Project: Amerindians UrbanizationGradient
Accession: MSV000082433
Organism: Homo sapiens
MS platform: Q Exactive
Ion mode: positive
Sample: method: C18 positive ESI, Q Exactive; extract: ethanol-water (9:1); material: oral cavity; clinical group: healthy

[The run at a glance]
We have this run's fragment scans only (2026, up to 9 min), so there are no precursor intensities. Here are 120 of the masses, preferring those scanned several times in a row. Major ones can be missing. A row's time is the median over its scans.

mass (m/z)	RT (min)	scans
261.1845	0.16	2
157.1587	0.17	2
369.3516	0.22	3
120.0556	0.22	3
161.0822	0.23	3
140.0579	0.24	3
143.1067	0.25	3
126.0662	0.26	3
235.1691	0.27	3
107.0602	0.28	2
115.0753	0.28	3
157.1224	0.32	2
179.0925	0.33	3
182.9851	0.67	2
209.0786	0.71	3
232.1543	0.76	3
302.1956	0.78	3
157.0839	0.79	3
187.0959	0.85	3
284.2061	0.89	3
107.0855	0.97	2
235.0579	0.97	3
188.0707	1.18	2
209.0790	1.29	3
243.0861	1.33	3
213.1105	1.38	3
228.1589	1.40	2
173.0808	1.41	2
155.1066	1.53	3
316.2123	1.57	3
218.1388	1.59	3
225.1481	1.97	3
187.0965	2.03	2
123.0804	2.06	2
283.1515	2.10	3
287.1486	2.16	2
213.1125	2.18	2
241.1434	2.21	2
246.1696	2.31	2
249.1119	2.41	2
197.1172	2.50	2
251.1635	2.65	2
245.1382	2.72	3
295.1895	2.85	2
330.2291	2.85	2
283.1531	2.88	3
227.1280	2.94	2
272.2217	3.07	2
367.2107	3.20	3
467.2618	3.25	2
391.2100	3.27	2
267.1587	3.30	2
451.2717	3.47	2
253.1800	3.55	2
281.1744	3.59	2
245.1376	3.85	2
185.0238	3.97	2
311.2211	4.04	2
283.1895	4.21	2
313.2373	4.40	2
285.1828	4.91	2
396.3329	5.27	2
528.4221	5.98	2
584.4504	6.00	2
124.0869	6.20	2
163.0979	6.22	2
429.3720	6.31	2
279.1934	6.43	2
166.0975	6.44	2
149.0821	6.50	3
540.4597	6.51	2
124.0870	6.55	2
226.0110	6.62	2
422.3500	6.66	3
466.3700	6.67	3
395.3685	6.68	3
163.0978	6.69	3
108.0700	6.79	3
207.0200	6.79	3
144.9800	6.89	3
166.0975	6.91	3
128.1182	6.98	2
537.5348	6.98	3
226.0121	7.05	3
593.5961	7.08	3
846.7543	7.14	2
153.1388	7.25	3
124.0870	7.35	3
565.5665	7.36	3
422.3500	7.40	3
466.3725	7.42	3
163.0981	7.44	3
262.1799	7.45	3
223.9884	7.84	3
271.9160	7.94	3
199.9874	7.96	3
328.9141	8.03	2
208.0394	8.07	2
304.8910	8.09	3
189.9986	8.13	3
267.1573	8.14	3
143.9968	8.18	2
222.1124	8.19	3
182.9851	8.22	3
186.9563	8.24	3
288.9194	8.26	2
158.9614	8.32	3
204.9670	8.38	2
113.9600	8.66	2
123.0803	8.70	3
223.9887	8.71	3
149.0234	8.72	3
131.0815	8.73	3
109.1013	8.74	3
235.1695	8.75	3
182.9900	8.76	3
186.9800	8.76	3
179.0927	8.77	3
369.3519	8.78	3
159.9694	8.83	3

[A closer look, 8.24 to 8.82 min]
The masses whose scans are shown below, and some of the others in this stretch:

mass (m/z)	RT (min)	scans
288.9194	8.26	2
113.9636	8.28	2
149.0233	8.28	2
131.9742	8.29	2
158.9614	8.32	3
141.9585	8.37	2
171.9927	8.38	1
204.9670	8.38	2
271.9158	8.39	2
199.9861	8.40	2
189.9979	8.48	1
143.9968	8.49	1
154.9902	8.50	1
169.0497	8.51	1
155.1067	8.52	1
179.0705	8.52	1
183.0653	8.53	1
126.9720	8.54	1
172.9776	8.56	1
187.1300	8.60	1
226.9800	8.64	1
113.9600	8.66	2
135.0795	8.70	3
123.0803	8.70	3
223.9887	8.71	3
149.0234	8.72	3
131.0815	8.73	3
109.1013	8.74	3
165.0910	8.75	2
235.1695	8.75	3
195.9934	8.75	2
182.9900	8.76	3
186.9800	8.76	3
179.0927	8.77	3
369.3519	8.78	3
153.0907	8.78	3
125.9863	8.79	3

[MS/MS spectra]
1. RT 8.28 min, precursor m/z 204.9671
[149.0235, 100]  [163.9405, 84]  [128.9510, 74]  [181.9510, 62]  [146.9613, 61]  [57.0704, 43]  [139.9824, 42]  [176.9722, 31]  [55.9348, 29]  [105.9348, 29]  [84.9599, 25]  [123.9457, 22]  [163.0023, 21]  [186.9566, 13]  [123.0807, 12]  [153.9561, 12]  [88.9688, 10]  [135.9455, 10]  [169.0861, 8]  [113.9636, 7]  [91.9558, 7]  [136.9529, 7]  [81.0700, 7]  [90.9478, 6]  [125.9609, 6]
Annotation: Likely inorganic or metal-containing ion.

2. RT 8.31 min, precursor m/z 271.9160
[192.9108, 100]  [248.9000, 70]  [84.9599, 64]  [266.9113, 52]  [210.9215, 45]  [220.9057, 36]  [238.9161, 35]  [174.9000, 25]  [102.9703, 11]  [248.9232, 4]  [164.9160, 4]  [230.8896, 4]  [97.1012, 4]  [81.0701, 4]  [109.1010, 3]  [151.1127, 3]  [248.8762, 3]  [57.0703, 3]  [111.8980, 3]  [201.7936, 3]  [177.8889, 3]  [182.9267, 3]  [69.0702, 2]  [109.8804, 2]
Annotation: Likely inorganic or metal-containing ion.

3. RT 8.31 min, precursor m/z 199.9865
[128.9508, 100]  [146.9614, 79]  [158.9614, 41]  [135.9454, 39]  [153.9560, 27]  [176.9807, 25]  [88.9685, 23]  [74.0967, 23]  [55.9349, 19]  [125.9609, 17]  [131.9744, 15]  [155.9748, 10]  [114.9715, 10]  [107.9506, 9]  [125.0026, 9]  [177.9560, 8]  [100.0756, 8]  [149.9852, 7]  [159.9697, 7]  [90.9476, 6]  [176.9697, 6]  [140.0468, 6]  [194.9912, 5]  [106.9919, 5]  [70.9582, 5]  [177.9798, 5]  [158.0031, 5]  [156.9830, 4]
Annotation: Likely inorganic or metal-containing ion.

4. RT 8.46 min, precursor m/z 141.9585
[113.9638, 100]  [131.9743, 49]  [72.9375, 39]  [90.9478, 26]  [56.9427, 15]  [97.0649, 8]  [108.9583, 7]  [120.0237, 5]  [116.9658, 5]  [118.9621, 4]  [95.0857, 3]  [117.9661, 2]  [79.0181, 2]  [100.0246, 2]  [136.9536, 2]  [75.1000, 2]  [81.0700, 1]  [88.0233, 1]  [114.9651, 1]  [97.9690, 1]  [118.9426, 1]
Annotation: Likely inorganic or metal-containing ion.

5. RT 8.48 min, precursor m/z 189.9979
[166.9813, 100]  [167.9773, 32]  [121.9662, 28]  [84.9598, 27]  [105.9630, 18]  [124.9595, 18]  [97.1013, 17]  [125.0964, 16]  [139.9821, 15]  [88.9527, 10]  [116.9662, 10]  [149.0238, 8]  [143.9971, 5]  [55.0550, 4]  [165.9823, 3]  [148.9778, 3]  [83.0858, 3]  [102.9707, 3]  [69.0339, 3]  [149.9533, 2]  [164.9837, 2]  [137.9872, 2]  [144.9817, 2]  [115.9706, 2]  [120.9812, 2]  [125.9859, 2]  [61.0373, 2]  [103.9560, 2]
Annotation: Likely inorganic or metal-containing ion.

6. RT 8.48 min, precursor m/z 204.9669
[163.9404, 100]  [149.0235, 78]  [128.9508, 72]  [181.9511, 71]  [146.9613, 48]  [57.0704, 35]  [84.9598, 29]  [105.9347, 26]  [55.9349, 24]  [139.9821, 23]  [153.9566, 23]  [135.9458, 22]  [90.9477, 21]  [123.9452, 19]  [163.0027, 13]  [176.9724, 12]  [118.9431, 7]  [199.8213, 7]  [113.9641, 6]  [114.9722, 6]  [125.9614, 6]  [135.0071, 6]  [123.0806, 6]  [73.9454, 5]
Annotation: Likely inorganic or metal-containing ion.

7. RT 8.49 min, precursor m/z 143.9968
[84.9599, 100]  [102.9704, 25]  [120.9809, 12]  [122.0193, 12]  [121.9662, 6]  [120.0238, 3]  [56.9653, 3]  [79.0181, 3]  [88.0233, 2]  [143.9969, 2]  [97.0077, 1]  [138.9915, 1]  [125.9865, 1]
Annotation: Likely inorganic or metal-containing ion.

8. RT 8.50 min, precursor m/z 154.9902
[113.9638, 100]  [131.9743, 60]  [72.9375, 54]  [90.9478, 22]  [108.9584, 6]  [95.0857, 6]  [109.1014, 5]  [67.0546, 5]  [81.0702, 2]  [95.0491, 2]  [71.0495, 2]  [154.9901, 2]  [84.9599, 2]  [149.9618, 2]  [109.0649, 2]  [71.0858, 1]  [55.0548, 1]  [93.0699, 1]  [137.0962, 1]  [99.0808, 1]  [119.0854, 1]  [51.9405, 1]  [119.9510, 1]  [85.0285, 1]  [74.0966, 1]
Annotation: Likely inorganic or metal-containing ion.

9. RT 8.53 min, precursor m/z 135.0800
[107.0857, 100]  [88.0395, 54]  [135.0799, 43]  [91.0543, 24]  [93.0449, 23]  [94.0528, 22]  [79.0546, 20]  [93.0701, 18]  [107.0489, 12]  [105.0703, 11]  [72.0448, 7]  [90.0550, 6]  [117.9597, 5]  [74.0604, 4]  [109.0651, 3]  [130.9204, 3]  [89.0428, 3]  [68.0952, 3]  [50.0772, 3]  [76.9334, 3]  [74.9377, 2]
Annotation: Neutral losses: CO to 107.0857, C2H4 to 107.0489, CH2O to 105.0703, C2H2O to 93.0701. Ion formula C9H11O+; adduct and structure open. A better scan would help confirm this.

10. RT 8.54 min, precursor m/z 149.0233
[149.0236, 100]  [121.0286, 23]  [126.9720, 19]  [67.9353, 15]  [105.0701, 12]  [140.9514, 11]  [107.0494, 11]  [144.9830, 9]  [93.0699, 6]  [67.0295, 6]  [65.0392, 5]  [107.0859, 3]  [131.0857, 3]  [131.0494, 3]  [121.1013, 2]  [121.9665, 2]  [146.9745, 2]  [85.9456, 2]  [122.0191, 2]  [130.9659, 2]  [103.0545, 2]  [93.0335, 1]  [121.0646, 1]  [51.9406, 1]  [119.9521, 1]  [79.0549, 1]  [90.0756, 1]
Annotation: Neutral losses: CO to 121.0286. Ion formula C8H5O3+; adduct and structure open. A better scan would help confirm this.

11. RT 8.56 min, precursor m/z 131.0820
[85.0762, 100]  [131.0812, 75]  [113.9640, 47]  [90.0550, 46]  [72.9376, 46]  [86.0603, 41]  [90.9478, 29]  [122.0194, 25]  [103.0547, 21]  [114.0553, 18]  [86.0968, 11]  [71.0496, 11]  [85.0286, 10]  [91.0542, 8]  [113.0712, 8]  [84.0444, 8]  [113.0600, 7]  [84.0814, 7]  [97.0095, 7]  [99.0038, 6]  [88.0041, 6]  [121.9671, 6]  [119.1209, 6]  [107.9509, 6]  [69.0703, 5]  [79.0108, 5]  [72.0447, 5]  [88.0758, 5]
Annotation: Neutral losses: NH3 to 114.0553, CH3NO to 86.0603, CH2O2 to 85.0762. Tentative composition C5H11N2O2+. A better scan would help confirm this.

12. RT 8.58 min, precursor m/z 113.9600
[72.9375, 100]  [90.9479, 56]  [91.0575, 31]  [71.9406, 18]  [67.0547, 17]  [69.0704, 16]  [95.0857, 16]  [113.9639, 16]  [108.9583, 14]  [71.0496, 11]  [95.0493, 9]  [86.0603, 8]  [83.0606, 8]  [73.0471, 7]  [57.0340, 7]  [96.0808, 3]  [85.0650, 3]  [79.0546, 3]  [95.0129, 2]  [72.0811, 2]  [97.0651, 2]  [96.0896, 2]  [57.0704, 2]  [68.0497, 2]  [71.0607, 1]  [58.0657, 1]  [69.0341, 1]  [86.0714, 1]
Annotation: Likely inorganic or metal-containing ion. A better scan would help confirm this.

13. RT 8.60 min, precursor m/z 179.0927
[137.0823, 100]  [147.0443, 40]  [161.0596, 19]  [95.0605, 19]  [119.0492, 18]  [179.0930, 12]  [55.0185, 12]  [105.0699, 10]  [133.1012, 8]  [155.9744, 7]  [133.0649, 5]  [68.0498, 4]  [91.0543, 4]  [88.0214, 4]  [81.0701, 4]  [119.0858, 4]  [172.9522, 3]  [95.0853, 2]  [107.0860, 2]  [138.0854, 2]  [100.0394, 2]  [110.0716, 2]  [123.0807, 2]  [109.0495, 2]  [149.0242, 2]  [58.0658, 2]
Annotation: Neutral losses: C2H2O to 137.0823. Likely formula C8H10N4O ([M+H]+, ion C8H11N4O+). A better scan would help confirm this.

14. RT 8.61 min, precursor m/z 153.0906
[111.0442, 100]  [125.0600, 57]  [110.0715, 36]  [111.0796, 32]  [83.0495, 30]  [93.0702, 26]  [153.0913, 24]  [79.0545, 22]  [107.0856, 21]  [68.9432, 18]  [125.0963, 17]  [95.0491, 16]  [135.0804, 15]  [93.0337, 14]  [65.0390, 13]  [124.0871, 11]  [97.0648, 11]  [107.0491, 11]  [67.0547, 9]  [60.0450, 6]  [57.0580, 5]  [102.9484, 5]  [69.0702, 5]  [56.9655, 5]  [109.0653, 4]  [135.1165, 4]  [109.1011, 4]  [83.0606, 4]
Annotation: Neutral losses: C2H4 to 125.0600, C2H2O to 111.0796, C3H6 to 111.0442, C2H4O2 to 93.0702. Tentative composition C9H13O2+.

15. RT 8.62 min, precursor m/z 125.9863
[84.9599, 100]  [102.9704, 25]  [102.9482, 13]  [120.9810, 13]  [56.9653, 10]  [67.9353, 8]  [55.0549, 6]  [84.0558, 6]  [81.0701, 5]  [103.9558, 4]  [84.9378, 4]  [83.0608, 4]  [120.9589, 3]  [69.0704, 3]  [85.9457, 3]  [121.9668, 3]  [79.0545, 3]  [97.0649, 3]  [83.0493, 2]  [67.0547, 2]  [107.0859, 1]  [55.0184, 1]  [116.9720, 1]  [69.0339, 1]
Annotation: Reads as calcium adduct ion (CaC3H4NO2+).

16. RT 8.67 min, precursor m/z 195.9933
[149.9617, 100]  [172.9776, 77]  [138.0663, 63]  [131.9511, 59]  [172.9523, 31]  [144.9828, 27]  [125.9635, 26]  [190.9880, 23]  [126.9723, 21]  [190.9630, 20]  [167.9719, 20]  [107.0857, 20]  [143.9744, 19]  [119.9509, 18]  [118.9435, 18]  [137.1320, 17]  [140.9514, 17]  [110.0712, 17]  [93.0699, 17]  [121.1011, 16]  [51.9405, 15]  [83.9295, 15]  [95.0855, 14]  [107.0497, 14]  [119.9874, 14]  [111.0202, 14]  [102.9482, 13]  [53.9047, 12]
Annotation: Likely inorganic or metal-containing ion.

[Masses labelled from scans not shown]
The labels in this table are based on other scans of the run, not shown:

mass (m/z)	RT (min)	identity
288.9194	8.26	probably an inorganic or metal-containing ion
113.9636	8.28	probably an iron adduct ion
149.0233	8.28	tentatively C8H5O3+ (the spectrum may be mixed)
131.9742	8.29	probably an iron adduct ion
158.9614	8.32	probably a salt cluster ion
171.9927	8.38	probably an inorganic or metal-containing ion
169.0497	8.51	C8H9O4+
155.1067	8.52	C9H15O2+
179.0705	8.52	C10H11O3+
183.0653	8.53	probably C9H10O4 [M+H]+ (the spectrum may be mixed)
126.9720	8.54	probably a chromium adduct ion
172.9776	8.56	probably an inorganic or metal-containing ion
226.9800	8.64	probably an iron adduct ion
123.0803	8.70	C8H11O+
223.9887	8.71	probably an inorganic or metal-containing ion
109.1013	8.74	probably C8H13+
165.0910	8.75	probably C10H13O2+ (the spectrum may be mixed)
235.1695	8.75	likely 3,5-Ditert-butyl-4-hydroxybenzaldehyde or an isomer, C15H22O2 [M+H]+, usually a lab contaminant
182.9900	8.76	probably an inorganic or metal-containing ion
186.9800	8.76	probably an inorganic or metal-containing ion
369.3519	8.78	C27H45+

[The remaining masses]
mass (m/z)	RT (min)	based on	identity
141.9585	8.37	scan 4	probably an inorganic or metal-containing ion
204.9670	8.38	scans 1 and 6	probably an inorganic or metal-containing ion
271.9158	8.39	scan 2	probably an inorganic or metal-containing ion
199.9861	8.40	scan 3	probably an inorganic or metal-containing ion
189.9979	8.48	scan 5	probably an inorganic or metal-containing ion
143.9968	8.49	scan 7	probably an inorganic or metal-containing ion
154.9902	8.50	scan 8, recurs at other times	probably an inorganic or metal-containing ion (perhaps background, or a peak's tail)
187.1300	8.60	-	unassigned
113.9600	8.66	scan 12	probably an inorganic or metal-containing ion
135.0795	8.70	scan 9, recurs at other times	probably C9H11O+ (perhaps background, or a peak's tail)
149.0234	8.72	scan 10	probably C8H5O3+
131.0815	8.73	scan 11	tentatively C5H11N2O2+
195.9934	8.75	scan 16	probably an inorganic or metal-containing ion
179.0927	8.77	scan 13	probably C8H10N4O [M+H]+
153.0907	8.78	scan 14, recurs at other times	tentatively C9H13O2+ (perhaps background, or a peak's tail)
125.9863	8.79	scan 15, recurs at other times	probably a calcium adduct ion (perhaps background, or a peak's tail)